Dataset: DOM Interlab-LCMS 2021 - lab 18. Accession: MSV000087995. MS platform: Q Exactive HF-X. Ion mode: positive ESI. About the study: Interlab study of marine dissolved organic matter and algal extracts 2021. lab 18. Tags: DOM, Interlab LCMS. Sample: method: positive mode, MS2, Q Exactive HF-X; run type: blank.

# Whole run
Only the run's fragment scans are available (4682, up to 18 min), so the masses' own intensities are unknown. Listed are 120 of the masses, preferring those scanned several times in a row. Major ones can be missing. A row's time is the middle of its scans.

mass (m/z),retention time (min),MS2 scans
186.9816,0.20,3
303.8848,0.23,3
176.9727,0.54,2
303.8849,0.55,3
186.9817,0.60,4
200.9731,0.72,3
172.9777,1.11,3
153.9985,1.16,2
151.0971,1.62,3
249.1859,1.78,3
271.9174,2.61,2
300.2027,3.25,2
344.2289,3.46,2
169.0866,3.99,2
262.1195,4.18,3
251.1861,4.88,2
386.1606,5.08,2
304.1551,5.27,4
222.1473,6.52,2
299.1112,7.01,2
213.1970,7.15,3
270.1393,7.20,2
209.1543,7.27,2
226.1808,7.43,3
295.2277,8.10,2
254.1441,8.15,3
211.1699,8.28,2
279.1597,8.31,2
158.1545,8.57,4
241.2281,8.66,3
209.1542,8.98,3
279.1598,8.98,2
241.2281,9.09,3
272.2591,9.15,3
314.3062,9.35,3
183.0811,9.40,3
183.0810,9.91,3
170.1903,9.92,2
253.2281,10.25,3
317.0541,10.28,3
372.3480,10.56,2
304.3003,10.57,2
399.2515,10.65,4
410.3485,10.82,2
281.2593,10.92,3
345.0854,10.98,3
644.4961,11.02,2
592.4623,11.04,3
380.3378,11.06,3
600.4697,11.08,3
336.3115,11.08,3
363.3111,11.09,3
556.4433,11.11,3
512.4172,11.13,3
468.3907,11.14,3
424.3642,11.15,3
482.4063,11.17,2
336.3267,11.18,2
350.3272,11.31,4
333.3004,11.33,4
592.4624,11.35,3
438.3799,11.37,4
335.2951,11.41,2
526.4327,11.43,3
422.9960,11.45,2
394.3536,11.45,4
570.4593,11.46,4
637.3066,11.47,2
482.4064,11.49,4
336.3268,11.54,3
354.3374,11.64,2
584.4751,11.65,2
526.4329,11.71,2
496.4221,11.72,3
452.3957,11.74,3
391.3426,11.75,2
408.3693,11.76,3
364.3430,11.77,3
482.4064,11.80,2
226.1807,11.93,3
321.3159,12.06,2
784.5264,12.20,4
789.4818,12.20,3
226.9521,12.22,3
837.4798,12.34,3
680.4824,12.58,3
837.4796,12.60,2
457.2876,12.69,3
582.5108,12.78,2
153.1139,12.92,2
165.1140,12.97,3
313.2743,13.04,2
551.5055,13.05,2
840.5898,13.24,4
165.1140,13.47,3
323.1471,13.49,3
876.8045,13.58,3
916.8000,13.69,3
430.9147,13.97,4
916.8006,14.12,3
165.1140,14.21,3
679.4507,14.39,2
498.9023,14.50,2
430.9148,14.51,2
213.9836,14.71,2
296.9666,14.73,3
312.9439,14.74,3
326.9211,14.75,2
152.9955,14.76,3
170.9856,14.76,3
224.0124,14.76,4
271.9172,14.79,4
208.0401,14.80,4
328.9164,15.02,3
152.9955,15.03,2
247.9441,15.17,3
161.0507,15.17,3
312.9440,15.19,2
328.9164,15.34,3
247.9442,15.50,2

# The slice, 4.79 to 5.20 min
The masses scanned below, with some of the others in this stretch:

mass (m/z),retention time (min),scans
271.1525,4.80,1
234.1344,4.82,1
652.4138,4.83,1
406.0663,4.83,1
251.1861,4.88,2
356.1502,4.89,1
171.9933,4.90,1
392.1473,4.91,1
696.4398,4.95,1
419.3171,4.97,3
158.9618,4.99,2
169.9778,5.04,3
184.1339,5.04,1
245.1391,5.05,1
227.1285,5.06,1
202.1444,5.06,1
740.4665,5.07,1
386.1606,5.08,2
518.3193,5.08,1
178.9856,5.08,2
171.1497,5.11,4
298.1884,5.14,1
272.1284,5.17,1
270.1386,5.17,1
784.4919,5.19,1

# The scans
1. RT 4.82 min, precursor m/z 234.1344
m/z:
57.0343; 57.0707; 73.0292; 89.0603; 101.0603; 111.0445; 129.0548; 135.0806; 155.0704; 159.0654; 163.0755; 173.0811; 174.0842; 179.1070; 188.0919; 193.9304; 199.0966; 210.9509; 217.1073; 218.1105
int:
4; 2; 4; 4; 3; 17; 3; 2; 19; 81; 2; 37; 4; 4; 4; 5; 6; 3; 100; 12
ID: Composition C10H20NO5+; not identified further.
Peak formulas, by exact mass: 57.0343 C3H5O+ (loss of C7H15NO4) | 73.0292 C3H5O2+ (loss of C7H15NO3) | 111.0445 C6H7O2+ | 155.0704 C8H11O3+ | 159.0654 C7H11O4+ (loss of C3H9NO) | 173.0811 C8H13O4+ (loss of C2H7NO) | 199.0966 C10H15O4+ (loss of H2O + NH3) | 217.1073 C10H17O5+ (loss of NH3)

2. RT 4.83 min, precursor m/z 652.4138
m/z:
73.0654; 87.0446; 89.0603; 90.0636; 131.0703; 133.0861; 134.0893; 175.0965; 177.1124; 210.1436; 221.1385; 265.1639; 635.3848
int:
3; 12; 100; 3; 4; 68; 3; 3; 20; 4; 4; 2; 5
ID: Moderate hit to HO-PEG14-OH, OCCOCCOCCOCCOCCOCCOCCOCCOCCOCCOCCOCCOCCOCCO; C28H58O15 as [M+NH4]+. The formula is firmer than the structure.
Peak formulas, by exact mass: 73.0654 C4H9O+ | 87.0446 C4H7O2+ | 89.0603 C4H9O2+ | 131.0703 C6H11O3+ | 133.0861 C6H13O3+ | 175.0965 C8H15O4+ | 177.1124 C8H17O4+ | 221.1385 C10H21O5+

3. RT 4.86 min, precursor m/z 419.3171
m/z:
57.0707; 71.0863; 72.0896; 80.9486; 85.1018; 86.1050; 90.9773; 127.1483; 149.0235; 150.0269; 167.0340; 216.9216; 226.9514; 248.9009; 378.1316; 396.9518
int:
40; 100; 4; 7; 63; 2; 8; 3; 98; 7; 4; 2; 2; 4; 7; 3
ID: Likely formula C26H42O4 ([M+H]+, ion C26H43O4+). Class: Benzene and substituted derivatives.
Peak formulas, by exact mass: 57.0707 C4H9+ | 71.0863 C5H11+ | 85.1018 C6H13+ | 149.0235 C8H5O3+ | 167.0340 C8H7O4+

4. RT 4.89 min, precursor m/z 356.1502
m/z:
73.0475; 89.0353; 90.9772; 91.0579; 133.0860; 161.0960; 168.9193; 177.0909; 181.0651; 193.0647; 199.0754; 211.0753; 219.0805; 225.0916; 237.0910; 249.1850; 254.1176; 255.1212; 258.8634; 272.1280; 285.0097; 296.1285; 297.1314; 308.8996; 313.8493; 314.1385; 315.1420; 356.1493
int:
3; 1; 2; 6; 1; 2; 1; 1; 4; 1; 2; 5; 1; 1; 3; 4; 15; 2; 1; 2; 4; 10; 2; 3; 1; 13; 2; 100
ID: Likely formula C20H21NO5 ([M+H]+, ion C20H22NO5+).

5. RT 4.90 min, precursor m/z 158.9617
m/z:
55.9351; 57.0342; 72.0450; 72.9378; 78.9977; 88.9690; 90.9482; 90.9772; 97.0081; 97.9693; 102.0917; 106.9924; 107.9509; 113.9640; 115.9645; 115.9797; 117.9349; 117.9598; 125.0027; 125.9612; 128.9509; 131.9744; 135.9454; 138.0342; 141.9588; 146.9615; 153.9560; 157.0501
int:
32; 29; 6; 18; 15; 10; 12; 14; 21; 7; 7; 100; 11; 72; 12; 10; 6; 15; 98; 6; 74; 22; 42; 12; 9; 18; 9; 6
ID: Reads as salt cluster ion.

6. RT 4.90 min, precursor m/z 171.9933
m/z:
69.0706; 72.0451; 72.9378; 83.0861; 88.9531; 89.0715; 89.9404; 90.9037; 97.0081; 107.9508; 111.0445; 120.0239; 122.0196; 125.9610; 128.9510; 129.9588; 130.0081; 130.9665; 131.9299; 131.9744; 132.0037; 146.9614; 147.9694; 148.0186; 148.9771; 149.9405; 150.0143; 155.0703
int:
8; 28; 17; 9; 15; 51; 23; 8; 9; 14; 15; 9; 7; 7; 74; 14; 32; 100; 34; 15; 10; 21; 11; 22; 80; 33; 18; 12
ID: Reads as iron adduct ion (FeC4H8N2O2+).

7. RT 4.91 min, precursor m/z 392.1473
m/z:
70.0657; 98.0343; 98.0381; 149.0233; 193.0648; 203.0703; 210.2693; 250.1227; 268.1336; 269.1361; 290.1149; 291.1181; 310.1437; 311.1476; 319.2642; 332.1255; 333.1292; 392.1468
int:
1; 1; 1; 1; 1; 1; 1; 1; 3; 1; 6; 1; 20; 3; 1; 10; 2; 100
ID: [M+Na]+ of C21H23NO5, probably Diacetylmorphine (Heroin), CC(=O)Oc1ccc2c3c1OC1C(OC(C)=O)C=CC4C(C2)N(C)CCC341. Class: Morphinans.
Structure candidates for C21H23NO5 [M+Na]+, most likely first: Diacetylmorphine (Heroin), CC(=O)Oc1ccc2c3c1OC1C(OC(C)=O)C=CC4C(C2)N(C)CCC341 (79%) | CC(=O)OC12CCC(=O)C3Oc4c(C)ccc5c4C31CCN(C(C)=O)C2C5 (6%) | COc1ccc2c3c1OC1C(OC(C)=O)=CCC4C(C2)N(C(C)=O)CCC314 (3%) | something else (12%)
Peak formulas, by exact mass: 149.0233 C8H5O3+ | 203.0703 C12H11O3+ (loss of C9H12NNaO2) | 268.1336 C17H18NO2+ (loss of C4H5NaO3) | 290.1149 C16H18O5+• | 310.1437 C19H20NO3+ (loss of C2H3NaO2) | 392.1468 precursor

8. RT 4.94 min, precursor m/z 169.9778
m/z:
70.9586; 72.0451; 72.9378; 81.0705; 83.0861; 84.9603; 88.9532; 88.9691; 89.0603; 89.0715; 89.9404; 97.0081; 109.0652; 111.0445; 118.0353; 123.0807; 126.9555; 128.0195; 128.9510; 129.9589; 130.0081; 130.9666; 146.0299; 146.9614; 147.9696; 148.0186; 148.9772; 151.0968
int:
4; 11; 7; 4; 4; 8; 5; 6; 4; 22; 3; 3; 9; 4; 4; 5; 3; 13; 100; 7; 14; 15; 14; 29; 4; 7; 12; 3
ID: Reads as iron adduct ion (FeC4H6N2O2+).

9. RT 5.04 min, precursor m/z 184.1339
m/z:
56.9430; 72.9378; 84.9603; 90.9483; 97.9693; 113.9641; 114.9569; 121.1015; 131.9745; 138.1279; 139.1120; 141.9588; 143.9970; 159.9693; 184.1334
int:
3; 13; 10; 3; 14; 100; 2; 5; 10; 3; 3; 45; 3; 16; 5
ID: Best ion formula, uncertain: C10H18NO2+. Some main peaks are unassigned, so the spectrum may be mixed.

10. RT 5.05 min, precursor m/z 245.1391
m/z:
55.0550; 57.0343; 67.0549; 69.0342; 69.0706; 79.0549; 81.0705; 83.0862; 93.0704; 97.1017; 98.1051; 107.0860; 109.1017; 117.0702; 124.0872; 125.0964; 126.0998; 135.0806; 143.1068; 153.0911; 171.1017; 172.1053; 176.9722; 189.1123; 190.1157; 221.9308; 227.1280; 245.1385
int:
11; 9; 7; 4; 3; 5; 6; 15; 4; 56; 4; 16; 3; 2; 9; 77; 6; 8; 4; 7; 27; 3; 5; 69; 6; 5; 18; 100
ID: Composition C12H21O5+; not identified further.
Peak formulas, by exact mass: 55.0550 C4H7+ (loss of C8H14O5) | 57.0343 C3H5O+ (loss of C9H16O4) | 67.0549 C5H7+ (loss of C7H14O5) | 69.0342 C4H5O+ (loss of C8H16O4) | 69.0706 C5H9+ (loss of C7H12O5) | 79.0549 C6H7+ (loss of C6H14O5) | 81.0705 C6H9+ (loss of C6H12O5) | 83.0862 C6H11+ (loss of C6H10O5) | 93.0704 C7H9+ (loss of C5H12O5) | 97.1017 C7H13+ (loss of C5H8O5) | 107.0860 C8H11+ (loss of C4H10O5) | 109.1017 C8H13+ (loss of C4H8O5) | 125.0964 C8H13O+ (loss of C4H8O4) | 135.0806 C9H11O+ | 143.1068 C8H15O2+ (loss of C4H6O3) | 153.0911 C9H13O2+ (loss of C3H8O3) | 171.1017 C9H15O3+ (loss of C3H6O2) | 189.1123 C9H17O4+ (loss of C3H4O) | 227.1280 C12H19O4+ (loss of H2O) | 245.1385 precursor

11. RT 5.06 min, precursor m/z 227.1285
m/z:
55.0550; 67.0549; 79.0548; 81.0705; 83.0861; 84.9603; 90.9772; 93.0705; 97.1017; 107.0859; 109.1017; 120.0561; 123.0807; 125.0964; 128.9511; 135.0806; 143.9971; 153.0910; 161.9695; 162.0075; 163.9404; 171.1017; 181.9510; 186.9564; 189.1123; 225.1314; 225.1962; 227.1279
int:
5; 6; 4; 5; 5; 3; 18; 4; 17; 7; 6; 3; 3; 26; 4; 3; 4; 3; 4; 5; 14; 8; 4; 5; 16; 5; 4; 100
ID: Best ion formula, uncertain: C12H19O4+.
Peak formulas, by exact mass: 55.0550 C4H7+ (loss of C8H12O4) | 67.0549 C5H7+ (loss of C7H12O4) | 79.0548 C6H7+ (loss of C6H12O4) | 81.0705 C6H9+ (loss of C6H10O4) | 83.0861 C6H11+ (loss of C6H8O4) | 93.0705 C7H9+ (loss of C5H10O4) | 97.1017 C7H13+ (loss of C5H6O4) | 107.0859 C8H11+ (loss of C4H8O4) | 109.1017 C8H13+ (loss of C4H6O4) | 123.0807 C8H11O+ (loss of C4H8O3) | 125.0964 C8H13O+ (loss of C4H6O3) | 135.0806 C9H11O+ (loss of C3H8O3) | 153.0910 C9H13O2+ (loss of C3H6O2) | 171.1017 C9H15O3+ (loss of C3H4O) | 189.1123 C9H17O4+ (loss of C3H2) | 227.1279 precursor

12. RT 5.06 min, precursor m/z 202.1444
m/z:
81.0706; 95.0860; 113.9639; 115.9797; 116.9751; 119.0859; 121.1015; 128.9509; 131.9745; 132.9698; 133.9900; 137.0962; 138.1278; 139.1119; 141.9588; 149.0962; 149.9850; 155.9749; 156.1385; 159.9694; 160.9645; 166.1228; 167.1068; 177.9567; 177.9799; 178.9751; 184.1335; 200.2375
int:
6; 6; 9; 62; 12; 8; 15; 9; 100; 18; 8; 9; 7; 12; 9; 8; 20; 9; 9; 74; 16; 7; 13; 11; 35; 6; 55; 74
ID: Composition C10H20NO3+; not identified further. Some main peaks are unassigned, so the spectrum may be mixed.

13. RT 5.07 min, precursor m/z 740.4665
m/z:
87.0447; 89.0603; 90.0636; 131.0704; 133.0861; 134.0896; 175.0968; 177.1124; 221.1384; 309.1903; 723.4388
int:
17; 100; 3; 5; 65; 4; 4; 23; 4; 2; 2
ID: [M+NH4]+ of C32H66O17, probably HO-PEG16-OH, OCCOCCOCCOCCOCCOCCOCCOCCOCCOCCOCCOCCOCCOCCOCCOCCO. Class: Organooxygen compounds.
Structure candidates for C32H66O17 [M+NH4]+, most likely first: HO-PEG16-OH, OCCOCCOCCOCCOCCOCCOCCOCCOCCOCCOCCOCCOCCOCCOCCOCCO (83%) | something else (17%)
Peak formulas, by exact mass: 87.0447 C4H7O2+ | 89.0603 C4H9O2+ from *CCOCCO | 131.0704 C6H11O3+ | 133.0861 C6H13O3+ from *CCOCCOCCO | 175.0968 C8H15O4+ | 177.1124 C8H17O4+ from *CCOCCOCCOCCO | 221.1384 C10H21O5+ from *CCOCCOCCOCCOCCO

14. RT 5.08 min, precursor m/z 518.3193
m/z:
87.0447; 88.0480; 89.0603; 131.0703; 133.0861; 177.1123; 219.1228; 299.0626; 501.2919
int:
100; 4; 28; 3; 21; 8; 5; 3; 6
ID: Level 3: related to the [M+NH4]+ ion of undecaethylene glycol, OCCOCCOCCOCCOCCOCCOCCOCCOCCOCCOCCO, with -H2 (-2.0157 Da). 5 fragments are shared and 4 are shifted. That gives C22H44O12 ([M+NH4]+). Treat the relationship as a lead only.
Peak formulas, by exact mass: 87.0447 C4H7O2+ | 89.0603 C4H9O2+ | 131.0703 C6H11O3+ | 133.0861 C6H13O3+ | 177.1123 C8H17O4+ | 219.1228 C10H19O5+ | 501.2919 C22H45O12+ (loss of NH3)

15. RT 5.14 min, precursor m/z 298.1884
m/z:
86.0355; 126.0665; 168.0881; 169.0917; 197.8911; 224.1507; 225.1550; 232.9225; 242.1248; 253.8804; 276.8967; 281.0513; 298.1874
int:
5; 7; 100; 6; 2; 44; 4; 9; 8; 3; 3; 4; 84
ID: Likely formula C13H23N5O3 ([M+H]+, ion C13H24N5O3+).
Peak formulas, by exact mass: 126.0665 C5H8N3O+ (loss of C8H16N2O2) | 168.0881 C6H10N5O+ (loss of C7H14O2) | 224.1507 C10H18N5O+ (loss of C3H6O2) | 242.1248 C9H16N5O3+ (loss of C4H8) | 298.1874 precursor

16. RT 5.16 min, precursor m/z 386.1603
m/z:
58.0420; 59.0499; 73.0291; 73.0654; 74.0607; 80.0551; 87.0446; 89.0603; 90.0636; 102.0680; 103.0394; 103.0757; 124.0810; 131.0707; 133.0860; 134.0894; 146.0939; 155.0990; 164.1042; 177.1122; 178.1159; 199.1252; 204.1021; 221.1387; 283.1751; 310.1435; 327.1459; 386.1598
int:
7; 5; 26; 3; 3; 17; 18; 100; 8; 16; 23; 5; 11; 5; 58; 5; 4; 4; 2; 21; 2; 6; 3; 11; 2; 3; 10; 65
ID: Composition C21H24NO6+; not identified further. A better scan would help confirm this.
Peak formulas, by exact mass: 59.0499 C3H7O+ | 73.0291 C3H5O2+ | 87.0446 C4H7O2+ | 103.0394 C4H7O3+ | 103.0757 C5H11O2+ | 131.0707 C6H11O3+ | 386.1598 precursor

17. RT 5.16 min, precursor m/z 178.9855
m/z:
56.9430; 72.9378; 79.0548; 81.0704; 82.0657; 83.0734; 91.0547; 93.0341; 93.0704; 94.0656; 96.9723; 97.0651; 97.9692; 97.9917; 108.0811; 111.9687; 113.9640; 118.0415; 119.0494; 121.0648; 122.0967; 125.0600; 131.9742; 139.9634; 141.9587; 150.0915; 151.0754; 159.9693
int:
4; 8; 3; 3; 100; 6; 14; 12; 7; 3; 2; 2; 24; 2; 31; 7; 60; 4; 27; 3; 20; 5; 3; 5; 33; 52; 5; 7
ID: Reads as inorganic or metal-containing ion. A better scan would help confirm this.

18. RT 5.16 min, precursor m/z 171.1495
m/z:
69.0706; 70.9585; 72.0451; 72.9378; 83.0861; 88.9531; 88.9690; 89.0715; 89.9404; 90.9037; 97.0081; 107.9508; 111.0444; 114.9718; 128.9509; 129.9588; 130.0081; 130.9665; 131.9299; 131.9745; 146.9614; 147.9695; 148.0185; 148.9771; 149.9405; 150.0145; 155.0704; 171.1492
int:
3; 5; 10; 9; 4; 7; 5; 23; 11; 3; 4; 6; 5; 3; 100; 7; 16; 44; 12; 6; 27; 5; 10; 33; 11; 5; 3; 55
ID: Best ion formula, uncertain: C9H19N2O+. The call may need more than this one scan. Some main peaks are unassigned, so the spectrum may be mixed.

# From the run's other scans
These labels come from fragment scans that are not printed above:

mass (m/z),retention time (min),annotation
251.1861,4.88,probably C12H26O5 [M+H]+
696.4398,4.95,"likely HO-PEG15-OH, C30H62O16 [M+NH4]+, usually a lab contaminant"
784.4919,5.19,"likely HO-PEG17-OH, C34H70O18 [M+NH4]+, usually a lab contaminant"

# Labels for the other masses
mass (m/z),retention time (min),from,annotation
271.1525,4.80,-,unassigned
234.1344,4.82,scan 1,C10H20NO5+
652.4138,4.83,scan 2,"tentatively HO-PEG14-OH or an isomer, C28H58O15 [M+NH4]+, usually a lab contaminant"
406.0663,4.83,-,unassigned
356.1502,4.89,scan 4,probably C20H21NO5 [M+H]+
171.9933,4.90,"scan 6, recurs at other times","probably an iron adduct ion (perhaps background, or a peak's tail)"
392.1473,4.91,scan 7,"likely Diacetylmorphine (Heroin), C21H23NO5 [M+Na]+"
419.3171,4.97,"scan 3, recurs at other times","probably C26H42O4 [M+H]+ (perhaps background, or a peak's tail)"
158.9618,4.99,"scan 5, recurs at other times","probably a salt cluster ion (perhaps background, or a peak's tail)"
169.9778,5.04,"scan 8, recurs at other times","probably an iron adduct ion (perhaps background, or a peak's tail)"
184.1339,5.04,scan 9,tentatively C10H18NO2+ (the spectrum may be mixed)
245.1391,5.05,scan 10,C12H21O5+
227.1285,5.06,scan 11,tentatively C12H19O4+
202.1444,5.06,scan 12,probably C10H20NO3+ (the spectrum may be mixed)
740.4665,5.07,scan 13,"likely HO-PEG16-OH, C32H66O17 [M+NH4]+, usually a lab contaminant"
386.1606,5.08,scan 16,probably C21H24NO6+
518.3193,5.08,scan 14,probably C22H44O12 [M+NH4]+
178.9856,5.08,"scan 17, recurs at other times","probably an inorganic or metal-containing ion (perhaps background, or a peak's tail)"
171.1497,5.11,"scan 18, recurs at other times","tentatively C9H19N2O+ (the spectrum may be mixed) (perhaps background, or a peak's tail)"
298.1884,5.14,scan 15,probably C13H23N5O3 [M+H]+
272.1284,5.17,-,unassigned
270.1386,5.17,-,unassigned